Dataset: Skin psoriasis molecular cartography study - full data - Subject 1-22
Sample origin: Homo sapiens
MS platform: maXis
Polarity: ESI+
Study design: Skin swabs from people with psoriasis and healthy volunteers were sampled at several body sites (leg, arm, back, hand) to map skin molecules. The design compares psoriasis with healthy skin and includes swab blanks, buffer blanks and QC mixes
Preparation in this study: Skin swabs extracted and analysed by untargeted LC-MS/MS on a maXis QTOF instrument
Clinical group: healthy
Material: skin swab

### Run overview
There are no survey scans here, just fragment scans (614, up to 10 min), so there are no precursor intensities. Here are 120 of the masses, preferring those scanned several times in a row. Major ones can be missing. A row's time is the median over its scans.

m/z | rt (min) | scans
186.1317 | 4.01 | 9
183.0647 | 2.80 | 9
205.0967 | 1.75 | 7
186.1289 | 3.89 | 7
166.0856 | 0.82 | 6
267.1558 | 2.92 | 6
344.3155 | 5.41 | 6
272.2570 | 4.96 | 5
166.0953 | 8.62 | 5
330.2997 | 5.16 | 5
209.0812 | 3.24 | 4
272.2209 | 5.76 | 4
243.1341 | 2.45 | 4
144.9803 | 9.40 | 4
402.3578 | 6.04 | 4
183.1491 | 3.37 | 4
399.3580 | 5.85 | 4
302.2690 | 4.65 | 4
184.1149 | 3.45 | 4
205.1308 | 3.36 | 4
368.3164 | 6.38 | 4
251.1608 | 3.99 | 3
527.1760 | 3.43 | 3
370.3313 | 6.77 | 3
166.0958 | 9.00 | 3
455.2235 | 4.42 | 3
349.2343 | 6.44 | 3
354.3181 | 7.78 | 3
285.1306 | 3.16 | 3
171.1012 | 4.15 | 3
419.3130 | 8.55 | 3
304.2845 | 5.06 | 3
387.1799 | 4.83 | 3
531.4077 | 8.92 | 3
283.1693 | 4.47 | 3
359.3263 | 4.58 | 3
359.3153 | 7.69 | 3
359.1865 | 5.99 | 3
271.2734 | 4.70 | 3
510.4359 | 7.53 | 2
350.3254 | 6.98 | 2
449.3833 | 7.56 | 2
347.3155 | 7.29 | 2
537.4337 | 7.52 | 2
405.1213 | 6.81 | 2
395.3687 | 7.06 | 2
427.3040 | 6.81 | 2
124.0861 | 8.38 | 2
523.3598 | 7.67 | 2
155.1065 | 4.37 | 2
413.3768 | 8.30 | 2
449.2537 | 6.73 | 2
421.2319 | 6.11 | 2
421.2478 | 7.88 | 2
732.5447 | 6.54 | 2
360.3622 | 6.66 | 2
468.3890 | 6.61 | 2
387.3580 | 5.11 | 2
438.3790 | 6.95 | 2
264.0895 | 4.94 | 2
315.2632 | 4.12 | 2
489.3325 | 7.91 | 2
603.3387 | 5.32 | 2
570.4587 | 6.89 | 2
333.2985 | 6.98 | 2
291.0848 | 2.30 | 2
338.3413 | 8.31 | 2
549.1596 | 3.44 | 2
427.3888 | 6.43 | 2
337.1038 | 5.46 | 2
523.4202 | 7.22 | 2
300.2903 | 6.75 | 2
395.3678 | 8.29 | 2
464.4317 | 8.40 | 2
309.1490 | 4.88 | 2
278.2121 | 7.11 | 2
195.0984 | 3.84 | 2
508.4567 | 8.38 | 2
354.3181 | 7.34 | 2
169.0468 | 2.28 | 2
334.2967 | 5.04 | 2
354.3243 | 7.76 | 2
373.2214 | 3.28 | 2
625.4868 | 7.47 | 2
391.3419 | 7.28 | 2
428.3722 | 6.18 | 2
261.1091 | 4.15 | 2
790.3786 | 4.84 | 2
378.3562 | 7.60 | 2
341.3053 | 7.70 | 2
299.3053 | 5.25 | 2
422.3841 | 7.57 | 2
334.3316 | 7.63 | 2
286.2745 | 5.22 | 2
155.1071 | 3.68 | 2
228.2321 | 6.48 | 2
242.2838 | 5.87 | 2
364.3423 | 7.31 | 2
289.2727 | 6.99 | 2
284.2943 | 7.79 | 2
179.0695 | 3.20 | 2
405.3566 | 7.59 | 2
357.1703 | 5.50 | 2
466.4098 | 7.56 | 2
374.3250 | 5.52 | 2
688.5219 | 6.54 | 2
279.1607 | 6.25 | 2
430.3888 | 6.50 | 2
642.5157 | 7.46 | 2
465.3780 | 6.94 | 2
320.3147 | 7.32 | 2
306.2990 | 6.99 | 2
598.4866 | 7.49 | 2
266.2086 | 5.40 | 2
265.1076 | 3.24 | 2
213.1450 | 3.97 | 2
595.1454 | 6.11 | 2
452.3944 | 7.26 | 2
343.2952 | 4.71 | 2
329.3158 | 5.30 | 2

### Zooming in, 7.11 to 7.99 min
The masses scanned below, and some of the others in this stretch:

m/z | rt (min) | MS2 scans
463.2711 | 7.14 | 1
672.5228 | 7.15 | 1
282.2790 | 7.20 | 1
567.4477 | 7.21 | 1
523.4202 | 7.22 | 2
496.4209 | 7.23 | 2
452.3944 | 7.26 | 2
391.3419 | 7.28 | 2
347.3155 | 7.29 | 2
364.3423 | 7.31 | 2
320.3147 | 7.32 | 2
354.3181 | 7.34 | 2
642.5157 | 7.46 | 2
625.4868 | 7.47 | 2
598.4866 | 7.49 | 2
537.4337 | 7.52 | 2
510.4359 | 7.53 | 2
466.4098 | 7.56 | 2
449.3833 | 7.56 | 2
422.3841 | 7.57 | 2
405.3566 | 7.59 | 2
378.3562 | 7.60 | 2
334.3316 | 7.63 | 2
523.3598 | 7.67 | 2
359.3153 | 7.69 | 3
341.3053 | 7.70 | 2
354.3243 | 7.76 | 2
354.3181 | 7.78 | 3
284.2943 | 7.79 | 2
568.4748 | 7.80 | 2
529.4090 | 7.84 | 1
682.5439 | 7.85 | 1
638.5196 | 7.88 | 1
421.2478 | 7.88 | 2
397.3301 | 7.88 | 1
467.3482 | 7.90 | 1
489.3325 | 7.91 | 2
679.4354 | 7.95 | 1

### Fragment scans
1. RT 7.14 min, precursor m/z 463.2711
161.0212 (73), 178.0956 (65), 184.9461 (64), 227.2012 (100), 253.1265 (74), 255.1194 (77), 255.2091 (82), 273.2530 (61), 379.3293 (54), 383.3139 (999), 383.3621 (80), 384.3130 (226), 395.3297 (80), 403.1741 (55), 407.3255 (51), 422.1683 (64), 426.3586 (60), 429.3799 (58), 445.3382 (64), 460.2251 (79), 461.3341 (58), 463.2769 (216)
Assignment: Ion C21H44NaO7S+, likely [M+Na]+ of C21H44O7S; structure open. A better scan would help confirm this.
Fragment ions: 383.3139 C21H44NaO4+; 227.2012 C14H27O2+
Ranked candidates for C21H44O7S [M+Na]+: 2-[2-(2-pentadecoxyethoxy)ethoxy]ethyl hydrogen sulfate, CCCCCCCCCCCCCCCOCCOCCOCCOS(=O)(=O)O 33%; none of these 67%

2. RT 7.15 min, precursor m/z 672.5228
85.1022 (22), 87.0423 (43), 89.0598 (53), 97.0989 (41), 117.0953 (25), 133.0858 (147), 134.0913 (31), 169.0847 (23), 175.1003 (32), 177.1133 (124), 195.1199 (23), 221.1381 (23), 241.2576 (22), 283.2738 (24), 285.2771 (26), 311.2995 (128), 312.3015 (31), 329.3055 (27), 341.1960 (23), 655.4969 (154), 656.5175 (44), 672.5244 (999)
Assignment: Best ion formula, uncertain: C34H74NO11+.
Fragment ions: 672.5244 C34H74NO11+ (precursor); 655.4969 C34H71O11+; 341.1960 C18H29O6+; 329.3055 C20H41O3+; 285.2771 C18H37O2+; 221.1381 C10H21O5+; 177.1133 C8H17O4+; 175.1003 C11H13NO+•; 169.0847 C9H13O3+; 133.0858 C6H13O3+; 89.0598 C4H9O2+; 85.1022 C6H13+

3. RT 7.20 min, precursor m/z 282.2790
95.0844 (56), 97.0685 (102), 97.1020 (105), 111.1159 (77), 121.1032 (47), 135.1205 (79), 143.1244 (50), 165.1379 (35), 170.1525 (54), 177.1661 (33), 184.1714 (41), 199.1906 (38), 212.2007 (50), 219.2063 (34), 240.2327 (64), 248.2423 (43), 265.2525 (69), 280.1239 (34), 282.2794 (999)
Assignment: Ion C18H36NO+, likely [M+H]+ of C18H35NO; structure open.

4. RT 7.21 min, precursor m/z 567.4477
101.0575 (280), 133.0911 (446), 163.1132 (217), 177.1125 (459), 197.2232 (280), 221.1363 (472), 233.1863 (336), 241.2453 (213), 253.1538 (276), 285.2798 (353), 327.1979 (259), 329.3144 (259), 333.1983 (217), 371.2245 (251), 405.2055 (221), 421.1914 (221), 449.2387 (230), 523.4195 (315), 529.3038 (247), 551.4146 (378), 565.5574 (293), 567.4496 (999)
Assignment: Best ion formula, uncertain: C30H63O9+. Much of the strong signal is not assigned to this ion.

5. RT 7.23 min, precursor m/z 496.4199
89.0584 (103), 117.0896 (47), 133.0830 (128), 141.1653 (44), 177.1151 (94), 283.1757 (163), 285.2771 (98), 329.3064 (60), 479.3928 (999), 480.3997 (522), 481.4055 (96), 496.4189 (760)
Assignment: Tentatively 3,6,9,12,15,18-Hexaoxadotriacontan-1-ol, CCCCCCCCCCCCCCOCCOCCOCCOCCOCCOCCO or a related isomer (C26H54O7, [M+NH4]+). Likely class: Organooxygen compounds.
Fragment ions: 496.4189 C26H58NO7+ (precursor); 479.3928 C26H55O7+; 283.1757 C12H27O7+; 117.0896 C6H13O2+

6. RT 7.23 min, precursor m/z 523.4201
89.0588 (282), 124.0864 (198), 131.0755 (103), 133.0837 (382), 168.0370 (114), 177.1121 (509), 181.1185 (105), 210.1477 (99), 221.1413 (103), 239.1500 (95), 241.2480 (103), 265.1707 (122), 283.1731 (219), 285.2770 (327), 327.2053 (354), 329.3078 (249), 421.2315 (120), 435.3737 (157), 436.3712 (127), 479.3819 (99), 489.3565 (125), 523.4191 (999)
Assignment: Best ion formula, uncertain: C28H59O8+. A better scan would help confirm this.

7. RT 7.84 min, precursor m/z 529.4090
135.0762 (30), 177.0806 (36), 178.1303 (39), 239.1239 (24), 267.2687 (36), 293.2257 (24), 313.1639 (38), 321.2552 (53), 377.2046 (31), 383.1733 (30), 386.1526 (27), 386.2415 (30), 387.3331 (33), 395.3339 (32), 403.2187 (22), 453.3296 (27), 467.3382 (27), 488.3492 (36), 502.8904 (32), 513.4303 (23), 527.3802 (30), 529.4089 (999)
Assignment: Best ion formula, uncertain: C28H58NaO7+. Another ion of the same compound would help confirm this.

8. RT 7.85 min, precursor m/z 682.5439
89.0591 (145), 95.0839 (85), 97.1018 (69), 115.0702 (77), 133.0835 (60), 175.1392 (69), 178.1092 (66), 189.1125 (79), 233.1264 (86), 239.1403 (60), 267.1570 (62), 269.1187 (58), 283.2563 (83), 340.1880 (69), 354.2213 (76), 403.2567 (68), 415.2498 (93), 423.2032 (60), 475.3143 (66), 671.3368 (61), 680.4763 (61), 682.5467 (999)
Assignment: Best ion formula, uncertain: C36H76NO10+. Another ion of the same compound would help confirm this.

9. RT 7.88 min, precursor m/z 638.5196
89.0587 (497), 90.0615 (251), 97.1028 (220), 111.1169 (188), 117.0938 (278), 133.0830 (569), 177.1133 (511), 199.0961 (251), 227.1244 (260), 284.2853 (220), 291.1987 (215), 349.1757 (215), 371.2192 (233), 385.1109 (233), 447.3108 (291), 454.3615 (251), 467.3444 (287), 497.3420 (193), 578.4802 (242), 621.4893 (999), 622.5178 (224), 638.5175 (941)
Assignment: Best ion formula, uncertain: C34H72NO9+.

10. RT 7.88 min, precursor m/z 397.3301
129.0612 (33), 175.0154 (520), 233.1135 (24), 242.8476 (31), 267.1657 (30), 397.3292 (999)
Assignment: Best ion formula, uncertain: C22H46NaO4+. Another ion of the same compound would help confirm this.

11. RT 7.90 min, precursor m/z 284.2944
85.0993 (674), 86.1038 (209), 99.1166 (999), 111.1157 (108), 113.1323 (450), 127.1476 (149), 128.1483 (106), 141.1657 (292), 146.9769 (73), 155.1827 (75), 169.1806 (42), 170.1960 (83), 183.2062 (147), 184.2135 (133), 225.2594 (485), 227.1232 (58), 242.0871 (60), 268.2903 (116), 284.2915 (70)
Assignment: Composition C18H38NO+; not identified further. A better scan would help confirm this.

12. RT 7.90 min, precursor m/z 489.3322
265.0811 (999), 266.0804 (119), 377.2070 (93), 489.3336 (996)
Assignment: Best ion formula, uncertain: C31H46NaO3+. Another ion of the same compound would help confirm this.

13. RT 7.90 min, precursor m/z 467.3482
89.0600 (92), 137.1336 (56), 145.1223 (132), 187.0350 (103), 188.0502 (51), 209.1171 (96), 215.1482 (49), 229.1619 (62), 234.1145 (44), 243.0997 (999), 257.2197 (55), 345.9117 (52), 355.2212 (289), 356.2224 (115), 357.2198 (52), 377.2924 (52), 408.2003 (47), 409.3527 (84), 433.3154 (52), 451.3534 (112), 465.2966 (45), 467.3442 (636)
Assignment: By mass alone: 89.0600 C4H9O2+. Candidate ion formulas, none certain: C26H47N2O5+, score 0.28.

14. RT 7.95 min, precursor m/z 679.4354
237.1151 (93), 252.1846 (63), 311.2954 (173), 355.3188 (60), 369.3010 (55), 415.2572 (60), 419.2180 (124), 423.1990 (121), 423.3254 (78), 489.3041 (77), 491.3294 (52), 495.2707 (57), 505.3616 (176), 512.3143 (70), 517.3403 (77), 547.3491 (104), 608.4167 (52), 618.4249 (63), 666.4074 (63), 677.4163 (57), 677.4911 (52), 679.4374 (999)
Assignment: Composition C36H64NaO10+; not identified further. A better scan would help confirm this.

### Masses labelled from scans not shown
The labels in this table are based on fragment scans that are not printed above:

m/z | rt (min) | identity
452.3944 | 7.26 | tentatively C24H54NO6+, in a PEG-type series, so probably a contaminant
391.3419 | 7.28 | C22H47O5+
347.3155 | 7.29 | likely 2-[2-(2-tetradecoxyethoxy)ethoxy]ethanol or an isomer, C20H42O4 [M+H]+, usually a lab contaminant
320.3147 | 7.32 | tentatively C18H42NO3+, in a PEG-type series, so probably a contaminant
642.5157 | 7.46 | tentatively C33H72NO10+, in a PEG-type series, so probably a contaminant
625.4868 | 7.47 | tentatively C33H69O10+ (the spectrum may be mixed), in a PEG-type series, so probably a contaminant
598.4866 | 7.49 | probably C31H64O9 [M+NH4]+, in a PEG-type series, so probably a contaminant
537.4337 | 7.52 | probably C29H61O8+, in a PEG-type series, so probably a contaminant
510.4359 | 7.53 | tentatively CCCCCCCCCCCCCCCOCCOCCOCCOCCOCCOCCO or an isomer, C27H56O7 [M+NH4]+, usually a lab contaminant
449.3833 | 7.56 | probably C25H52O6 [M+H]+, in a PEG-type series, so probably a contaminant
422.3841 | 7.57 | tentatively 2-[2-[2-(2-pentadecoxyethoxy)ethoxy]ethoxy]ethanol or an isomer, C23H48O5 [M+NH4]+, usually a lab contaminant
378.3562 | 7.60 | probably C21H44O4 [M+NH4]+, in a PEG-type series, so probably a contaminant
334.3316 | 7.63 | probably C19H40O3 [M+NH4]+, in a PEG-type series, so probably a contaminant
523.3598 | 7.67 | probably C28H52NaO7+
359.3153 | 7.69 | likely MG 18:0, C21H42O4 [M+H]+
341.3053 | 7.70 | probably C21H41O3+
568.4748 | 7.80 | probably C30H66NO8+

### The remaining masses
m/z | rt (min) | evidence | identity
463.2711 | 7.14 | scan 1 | probably C21H44O7S [M+Na]+
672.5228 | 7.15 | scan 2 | tentatively C34H74NO11+
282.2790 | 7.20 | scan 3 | probably C18H35NO [M+H]+
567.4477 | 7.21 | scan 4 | tentatively C30H63O9+ (the spectrum may be mixed)
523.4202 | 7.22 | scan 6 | tentatively C28H59O8+
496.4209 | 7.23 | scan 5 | tentatively 3,6,9,12,15,18-Hexaoxadotriacontan-1-ol or an isomer, C26H54O7 [M+NH4]+, usually a lab contaminant
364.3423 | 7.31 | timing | probably [M+NH4]+ of the molecule that gives 347.3155 (likely 2-[2-(2-tetradecoxyethoxy)ethoxy]ethanol or an isomer), usually a lab contaminant
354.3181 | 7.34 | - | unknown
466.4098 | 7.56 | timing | probably [M+NH4]+ of the molecule that gives 449.3833 (C25H52O6), in a PEG-type series, so probably a contaminant
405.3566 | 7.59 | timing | probably [M+H]+ of the molecule that gives 422.3841 (C23H48O5), usually a lab contaminant
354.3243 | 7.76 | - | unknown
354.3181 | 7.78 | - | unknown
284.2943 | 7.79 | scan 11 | probably C18H38NO+
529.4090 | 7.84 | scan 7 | tentatively C28H58NaO7+
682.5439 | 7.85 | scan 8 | tentatively C36H76NO10+
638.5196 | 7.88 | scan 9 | tentatively C34H72NO9+
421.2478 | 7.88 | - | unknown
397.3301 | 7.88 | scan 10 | tentatively C22H46NaO4+
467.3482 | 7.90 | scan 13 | unknown
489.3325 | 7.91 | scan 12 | tentatively C31H46NaO3+
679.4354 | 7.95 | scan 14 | probably C36H64NaO10+

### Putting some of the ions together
- At 7.29 min, 2 masses probably come from one molecule, likely 2-[2-(2-tetradecoxyethoxy)ethoxy]ethanol or an isomer (C20H42O4), usually a lab contaminant: 347.3155 [M+H]+ and 364.3423 [M+NH4]+.
- At 7.56 min, 2 masses probably come from one molecule, C25H52O6, in a PEG-type series, so probably a contaminant: 449.3833 [M+H]+ and 466.4098 [M+NH4]+.
- At 7.57 min, 2 masses probably come from one molecule, tentatively 2-[2-[2-(2-pentadecoxyethoxy)ethoxy]ethoxy]ethanol or an isomer (C23H48O5), usually a lab contaminant: 422.3841 [M+NH4]+ and 405.3566 [M+H]+.